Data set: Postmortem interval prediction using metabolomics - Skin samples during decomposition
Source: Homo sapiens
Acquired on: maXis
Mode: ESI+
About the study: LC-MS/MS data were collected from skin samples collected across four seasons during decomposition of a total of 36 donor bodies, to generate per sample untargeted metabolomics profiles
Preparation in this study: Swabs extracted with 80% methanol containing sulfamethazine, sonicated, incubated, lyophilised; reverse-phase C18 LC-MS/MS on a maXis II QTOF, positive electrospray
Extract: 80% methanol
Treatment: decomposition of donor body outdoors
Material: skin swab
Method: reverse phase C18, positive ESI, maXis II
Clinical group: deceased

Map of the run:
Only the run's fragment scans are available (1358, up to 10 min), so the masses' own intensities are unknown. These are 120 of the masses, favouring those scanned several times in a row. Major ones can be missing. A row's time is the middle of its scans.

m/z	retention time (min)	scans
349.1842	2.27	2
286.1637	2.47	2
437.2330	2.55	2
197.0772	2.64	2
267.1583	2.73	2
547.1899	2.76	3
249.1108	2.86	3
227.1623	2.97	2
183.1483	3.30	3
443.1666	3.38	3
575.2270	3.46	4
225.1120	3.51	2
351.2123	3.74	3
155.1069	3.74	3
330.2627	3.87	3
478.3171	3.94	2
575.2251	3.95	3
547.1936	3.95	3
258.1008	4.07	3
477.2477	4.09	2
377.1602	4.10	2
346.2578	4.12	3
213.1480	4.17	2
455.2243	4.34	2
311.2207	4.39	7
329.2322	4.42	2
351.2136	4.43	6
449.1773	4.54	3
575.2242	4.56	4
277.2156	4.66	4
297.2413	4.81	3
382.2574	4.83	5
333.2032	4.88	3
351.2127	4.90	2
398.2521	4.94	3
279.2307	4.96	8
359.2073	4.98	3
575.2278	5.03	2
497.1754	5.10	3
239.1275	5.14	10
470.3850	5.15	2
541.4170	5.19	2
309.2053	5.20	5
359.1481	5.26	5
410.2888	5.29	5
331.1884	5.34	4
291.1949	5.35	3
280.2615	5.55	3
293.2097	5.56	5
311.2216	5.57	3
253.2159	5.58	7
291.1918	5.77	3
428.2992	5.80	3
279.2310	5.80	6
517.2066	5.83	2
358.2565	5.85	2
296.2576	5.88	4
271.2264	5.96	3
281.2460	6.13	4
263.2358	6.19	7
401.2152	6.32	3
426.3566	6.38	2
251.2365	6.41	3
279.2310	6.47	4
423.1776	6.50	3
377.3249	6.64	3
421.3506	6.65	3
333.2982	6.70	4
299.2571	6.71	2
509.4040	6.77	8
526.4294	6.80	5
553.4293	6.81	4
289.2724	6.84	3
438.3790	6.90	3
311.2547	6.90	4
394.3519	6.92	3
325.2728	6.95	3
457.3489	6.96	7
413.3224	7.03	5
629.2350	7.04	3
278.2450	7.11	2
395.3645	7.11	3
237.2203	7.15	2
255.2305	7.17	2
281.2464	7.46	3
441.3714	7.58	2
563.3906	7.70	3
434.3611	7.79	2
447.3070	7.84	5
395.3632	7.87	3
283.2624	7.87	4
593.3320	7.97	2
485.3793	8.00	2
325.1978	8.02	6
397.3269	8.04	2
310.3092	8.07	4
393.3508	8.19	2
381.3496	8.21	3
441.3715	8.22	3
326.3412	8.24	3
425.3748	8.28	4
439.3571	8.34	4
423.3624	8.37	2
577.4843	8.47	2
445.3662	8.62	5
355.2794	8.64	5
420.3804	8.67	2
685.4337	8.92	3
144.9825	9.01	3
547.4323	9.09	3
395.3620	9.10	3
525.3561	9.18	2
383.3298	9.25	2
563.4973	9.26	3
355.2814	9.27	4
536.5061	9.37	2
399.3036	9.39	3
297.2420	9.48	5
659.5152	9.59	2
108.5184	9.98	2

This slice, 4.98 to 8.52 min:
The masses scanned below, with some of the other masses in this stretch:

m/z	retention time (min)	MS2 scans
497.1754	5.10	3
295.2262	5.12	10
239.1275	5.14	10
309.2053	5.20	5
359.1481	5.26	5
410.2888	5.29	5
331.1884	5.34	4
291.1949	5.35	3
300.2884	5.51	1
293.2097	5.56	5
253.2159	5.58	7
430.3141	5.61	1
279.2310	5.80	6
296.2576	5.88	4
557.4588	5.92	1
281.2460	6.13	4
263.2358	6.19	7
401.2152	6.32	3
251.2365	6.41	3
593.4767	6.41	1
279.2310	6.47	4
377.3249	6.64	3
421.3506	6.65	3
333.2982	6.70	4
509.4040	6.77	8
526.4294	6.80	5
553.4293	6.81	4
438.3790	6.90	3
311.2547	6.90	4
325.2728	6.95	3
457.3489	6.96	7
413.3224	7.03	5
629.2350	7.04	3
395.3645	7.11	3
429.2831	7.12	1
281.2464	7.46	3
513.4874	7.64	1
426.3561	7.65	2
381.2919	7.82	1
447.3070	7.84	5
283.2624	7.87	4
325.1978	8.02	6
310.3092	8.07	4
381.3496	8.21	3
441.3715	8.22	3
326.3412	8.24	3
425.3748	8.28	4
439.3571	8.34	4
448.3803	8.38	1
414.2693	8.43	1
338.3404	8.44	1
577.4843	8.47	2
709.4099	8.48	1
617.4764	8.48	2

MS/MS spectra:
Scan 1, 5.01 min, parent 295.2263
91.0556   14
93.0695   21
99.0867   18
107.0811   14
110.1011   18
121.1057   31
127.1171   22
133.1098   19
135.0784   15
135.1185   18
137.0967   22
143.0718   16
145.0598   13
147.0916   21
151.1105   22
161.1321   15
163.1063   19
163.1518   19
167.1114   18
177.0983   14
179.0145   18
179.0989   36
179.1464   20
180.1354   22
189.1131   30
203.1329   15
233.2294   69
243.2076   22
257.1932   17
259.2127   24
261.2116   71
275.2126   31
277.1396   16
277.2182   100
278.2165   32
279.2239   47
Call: Neutral losses: H2O to 277.2182. By mass alone: 135.1185 C10H15+.

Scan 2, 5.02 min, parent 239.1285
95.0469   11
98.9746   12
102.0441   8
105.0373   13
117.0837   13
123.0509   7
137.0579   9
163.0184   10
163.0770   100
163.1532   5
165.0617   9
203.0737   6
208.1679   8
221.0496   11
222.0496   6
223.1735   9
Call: Ion C13H19O4+, likely [M+H]+ of C13H18O4; structure open. (p = 0.91). Likely class: Benzene and substituted derivatives. This scan alone may not settle the call.
Annotated peaks:
163.0770 C10H11O2+

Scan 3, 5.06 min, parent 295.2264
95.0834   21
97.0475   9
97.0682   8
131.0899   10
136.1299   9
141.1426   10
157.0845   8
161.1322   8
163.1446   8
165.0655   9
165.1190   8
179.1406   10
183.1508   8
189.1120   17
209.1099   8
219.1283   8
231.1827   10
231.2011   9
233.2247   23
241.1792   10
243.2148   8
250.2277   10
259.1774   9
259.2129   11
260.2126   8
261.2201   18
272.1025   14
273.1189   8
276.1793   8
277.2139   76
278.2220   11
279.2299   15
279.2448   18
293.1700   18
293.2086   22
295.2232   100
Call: Formula candidates: C18H31O3+, score 0.92. If right, neutral C18H30O3, [M+H]+. Assuming C18H31O3+: fragment formulas: 277.2139 C18H29O2+, 241.1792 C14H25O3+, 233.2247 C17H29+, 161.1322 C12H17+, 157.0845 C8H13O3+.

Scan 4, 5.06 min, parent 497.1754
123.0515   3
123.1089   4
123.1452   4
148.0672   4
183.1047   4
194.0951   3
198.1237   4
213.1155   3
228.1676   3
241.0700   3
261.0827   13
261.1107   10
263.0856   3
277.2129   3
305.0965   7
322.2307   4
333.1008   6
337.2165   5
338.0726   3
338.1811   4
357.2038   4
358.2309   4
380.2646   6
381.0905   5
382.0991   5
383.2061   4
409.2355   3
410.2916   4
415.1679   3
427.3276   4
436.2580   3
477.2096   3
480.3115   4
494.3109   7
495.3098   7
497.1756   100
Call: Ion formula C25H30NaO9+; adduct and structure open. This scan alone may not settle the call.

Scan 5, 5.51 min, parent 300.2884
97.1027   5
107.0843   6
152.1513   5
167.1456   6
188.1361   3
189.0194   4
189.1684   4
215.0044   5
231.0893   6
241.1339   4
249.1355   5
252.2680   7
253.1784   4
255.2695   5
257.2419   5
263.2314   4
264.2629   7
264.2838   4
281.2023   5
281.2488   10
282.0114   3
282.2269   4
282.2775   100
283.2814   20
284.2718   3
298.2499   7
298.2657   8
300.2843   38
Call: Ion C18H38NO2+, likely [M+H]+ of C18H37NO2; structure open. (p = 0.90).
Annotated peaks:
282.2775 C18H36NO+
255.2695 C17H35O+
252.2680 C17H34N+
107.0843 C8H11+
97.1027 C7H13+

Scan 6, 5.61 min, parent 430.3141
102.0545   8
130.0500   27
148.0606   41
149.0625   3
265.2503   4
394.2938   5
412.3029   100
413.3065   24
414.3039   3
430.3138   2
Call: Ion C23H44NO6+, likely [M+H]+ of C23H43NO6; structure open. (p = 0.99). Likely class: Carboxylic acids and derivatives.
Annotated peaks:
430.3138 C23H44NO6+ precursor
412.3029 C23H42NO5+
394.2938 C23H40NO4+
265.2503 C18H33O+
148.0606 C5H10NO4+
130.0500 C5H8NO3+
102.0545 C4H8NO2+

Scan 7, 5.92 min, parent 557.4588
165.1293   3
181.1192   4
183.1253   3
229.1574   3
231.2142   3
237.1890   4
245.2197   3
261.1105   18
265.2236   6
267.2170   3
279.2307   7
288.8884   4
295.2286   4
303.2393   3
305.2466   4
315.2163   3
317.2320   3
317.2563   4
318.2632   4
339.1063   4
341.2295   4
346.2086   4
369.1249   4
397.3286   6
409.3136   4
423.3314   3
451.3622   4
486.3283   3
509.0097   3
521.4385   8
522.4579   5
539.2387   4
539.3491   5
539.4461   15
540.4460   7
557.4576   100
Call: Tentative composition C36H61O4+. This scan alone may not settle the call.

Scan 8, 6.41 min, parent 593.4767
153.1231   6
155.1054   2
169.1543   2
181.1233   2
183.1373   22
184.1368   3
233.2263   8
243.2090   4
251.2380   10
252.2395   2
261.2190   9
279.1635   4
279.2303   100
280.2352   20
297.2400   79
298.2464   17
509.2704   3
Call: Ion formula C36H65O6+; adduct and structure open. (p = 1.00).
Annotated peaks:
297.2400 C18H33O3+
279.2303 C18H31O2+
261.2190 C18H29O+
251.2380 C17H31O+
233.2263 C17H29+
183.1373 C11H19O2+

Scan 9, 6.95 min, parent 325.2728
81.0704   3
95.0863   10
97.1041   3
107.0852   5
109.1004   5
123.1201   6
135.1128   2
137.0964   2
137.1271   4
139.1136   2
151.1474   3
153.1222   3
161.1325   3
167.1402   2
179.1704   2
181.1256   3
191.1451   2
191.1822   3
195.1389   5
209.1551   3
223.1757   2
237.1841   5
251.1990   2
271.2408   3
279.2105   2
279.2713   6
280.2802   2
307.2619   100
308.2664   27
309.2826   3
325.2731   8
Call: Ion C20H37O3+, likely [M+H]+ of C20H36O3; structure open. (p = 0.74).
Annotated peaks:
325.2731 C20H37O3+ precursor
307.2619 C20H35O2+
279.2713 C19H35O+
237.1841 C15H25O2+
195.1389 C12H19O2+
109.1004 C8H13+
107.0852 C8H11+
95.0863 C7H11+

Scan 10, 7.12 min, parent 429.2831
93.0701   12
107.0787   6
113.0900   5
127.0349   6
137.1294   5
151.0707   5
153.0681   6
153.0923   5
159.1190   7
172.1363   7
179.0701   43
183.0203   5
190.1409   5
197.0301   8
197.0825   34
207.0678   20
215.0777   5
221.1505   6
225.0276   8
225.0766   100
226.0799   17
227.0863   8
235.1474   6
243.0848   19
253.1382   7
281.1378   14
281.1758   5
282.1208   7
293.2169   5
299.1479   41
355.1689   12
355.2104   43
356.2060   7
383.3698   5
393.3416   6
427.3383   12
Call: Ion C23H41O7+, likely [M+H]+ of C23H40O7; structure open. (p = 0.90).
Annotated peaks:
355.2104 C19H31O6+
299.1479 C15H23O6+
281.1758 C16H25O4+
243.0848 C11H15O6+
235.1474 C18H19+
225.0766 C11H13O5+
197.0825 C10H13O4+
179.0701 C10H11O3+
153.0923 C9H13O2+
93.0701 C7H9+

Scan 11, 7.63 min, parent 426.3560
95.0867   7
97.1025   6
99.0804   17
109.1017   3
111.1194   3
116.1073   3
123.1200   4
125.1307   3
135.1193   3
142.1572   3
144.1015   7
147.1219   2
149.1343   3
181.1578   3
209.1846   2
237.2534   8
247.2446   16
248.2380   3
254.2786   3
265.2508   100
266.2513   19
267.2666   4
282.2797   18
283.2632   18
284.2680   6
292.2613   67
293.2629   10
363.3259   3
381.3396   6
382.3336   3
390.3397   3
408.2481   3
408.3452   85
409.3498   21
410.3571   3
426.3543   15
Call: Ion formula C25H48NO4+; adduct and structure open. (p = 0.99). Likely class: Fatty Acyls.
Annotated peaks:
426.3543 C25H48NO4+ precursor
408.3452 C25H46NO3+
381.3396 C24H45O3+
292.2613 C19H34NO+
283.2632 C18H35O2+
282.2797 C18H36NO+
265.2508 C18H33O+
247.2446 C18H31+
144.1015 C7H14NO2+
99.0804 C6H11O+
97.1025 C7H13+
95.0867 C7H11+

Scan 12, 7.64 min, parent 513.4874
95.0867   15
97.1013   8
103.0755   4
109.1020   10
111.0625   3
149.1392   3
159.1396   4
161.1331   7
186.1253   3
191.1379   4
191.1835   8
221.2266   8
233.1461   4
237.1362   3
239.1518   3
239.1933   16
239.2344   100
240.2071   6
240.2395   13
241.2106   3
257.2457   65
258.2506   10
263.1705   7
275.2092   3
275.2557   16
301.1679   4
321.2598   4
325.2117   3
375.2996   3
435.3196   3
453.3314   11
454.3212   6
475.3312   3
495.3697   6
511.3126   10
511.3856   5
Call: Ion formula C32H65O4+; adduct and structure open. (p = 0.96).
Annotated peaks:
275.2557 C16H35O3+
257.2457 C16H33O2+
239.2344 C16H31O+
221.2266 C16H29+
161.1331 C12H17+
109.1020 C8H13+
97.1013 C7H13+
95.0867 C7H11+

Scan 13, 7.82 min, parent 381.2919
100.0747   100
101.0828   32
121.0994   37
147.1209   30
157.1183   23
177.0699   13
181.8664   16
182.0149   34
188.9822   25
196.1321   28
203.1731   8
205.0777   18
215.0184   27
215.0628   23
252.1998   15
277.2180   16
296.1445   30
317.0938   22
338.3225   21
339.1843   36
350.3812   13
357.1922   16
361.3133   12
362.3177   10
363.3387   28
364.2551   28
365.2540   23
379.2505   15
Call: Tentative composition C21H42NaO4+. This ion alone may not settle the call.

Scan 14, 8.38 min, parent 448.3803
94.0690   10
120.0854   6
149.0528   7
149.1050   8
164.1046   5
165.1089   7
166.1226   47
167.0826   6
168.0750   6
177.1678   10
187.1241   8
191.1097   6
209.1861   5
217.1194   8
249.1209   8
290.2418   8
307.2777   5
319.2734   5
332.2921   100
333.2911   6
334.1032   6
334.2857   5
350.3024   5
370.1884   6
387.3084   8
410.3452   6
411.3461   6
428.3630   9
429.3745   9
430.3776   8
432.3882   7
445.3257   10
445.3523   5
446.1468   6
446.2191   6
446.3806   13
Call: Formula candidates: C28H50NO3+, score 0.18.

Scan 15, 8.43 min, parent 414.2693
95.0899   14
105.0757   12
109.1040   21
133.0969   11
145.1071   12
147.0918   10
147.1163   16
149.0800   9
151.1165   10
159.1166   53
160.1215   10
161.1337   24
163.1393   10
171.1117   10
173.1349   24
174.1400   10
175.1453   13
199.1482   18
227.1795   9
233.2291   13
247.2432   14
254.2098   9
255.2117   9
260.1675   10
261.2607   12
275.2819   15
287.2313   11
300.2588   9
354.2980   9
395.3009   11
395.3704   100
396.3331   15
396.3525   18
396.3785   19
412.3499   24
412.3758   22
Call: Tentative composition C19H36N5O5+. The call may need more than this one scan.

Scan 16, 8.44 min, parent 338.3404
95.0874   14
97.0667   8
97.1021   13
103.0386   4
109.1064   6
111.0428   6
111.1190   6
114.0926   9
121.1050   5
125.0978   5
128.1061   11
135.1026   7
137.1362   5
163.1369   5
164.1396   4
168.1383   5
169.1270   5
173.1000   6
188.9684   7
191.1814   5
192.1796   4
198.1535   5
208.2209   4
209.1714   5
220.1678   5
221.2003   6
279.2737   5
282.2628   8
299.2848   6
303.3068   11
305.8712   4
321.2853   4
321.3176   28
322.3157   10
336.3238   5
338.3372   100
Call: Neutral losses: NH3 to 321.3176, H2O + NH3 to 303.3068. By mass alone: 125.0978 C8H13O+, 103.0386 C4H7O3+, 97.1021 C7H13+.

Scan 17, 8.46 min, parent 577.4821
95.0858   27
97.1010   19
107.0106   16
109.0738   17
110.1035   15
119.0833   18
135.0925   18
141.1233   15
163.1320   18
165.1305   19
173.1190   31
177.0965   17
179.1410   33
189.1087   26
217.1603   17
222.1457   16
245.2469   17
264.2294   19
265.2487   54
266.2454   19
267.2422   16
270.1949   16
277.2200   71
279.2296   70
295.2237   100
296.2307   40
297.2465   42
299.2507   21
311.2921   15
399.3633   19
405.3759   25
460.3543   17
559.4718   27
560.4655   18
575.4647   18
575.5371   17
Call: Tentative composition C36H65O5+. This scan alone may not settle the call. Some main peaks are unassigned, so the spectrum may be mixed.

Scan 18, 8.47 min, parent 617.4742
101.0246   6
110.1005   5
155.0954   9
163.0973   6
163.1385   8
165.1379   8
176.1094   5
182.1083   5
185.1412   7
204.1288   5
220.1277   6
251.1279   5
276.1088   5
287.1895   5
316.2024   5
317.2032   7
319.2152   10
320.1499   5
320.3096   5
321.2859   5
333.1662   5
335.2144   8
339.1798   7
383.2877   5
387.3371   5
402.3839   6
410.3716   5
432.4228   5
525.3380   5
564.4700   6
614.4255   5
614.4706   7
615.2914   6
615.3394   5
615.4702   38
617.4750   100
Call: Tentative composition C38H65O6+. This scan alone may not settle the call.

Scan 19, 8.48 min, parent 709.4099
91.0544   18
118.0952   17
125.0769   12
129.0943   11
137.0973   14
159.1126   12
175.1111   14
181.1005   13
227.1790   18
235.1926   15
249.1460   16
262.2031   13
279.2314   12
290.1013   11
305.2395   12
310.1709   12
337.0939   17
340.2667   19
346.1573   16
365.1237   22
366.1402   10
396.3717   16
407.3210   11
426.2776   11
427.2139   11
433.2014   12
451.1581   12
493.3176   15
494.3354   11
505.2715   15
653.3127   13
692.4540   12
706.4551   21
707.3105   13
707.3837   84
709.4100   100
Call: Not annotated.

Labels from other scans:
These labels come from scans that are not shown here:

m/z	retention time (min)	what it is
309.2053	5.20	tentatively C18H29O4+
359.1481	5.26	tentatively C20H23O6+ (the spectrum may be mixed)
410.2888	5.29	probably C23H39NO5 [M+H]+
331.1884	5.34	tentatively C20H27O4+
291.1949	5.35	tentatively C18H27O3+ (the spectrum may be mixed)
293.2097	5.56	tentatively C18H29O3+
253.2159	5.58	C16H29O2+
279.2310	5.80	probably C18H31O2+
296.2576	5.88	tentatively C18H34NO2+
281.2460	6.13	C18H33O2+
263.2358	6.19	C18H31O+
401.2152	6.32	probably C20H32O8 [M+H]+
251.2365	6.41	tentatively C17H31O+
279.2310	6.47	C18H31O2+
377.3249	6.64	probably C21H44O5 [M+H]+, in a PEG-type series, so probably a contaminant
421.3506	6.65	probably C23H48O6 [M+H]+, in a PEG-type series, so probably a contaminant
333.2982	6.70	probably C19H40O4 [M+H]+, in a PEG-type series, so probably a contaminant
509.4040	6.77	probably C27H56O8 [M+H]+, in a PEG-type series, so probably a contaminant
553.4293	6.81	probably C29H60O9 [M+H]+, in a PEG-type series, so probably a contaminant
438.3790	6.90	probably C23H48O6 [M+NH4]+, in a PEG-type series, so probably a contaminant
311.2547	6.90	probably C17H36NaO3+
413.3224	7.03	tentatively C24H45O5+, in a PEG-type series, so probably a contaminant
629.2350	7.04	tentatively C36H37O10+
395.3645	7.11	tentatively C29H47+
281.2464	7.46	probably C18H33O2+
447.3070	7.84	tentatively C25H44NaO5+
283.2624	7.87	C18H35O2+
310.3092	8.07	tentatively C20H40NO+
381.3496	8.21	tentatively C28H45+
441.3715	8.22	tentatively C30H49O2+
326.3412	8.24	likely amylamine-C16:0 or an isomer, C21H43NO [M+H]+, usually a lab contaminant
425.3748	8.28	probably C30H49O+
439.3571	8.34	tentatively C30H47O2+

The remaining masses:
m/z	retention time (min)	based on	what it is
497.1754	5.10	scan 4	probably C25H30NaO9+
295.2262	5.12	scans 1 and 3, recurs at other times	no label (perhaps background, or a peak's tail)
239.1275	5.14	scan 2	probably C13H18O4 [M+H]+
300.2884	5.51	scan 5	probably C18H37NO2 [M+H]+
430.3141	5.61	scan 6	probably C23H43NO6 [M+H]+
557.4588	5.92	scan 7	tentatively C36H61O4+
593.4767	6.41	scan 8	C36H65O6+
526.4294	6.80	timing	probably [M+NH4]+ of the molecule that gives 509.4040 (C27H56O8), in a PEG-type series, so probably a contaminant
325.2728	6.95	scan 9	probably C20H36O3 [M+H]+
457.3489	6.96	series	likely a PEG-type polymer or detergent, one of a series with steps of C2H4O
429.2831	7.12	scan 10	probably C23H40O7 [M+H]+
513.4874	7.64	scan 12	C32H65O4+
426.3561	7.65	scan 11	C25H48NO4+
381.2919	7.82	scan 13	tentatively C21H42NaO4+
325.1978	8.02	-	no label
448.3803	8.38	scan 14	no label
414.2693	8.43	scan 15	tentatively C19H36N5O5+
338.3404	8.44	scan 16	no label
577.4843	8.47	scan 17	tentatively C36H65O5+ (the spectrum may be mixed)
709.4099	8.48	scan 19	no label
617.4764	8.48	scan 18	tentatively C38H65O6+

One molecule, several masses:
- At 6.77 min, 2 masses probably come from one molecule, C27H56O8, in a PEG-type series, so probably a contaminant: 509.4040 [M+H]+ and 526.4294 [M+NH4]+.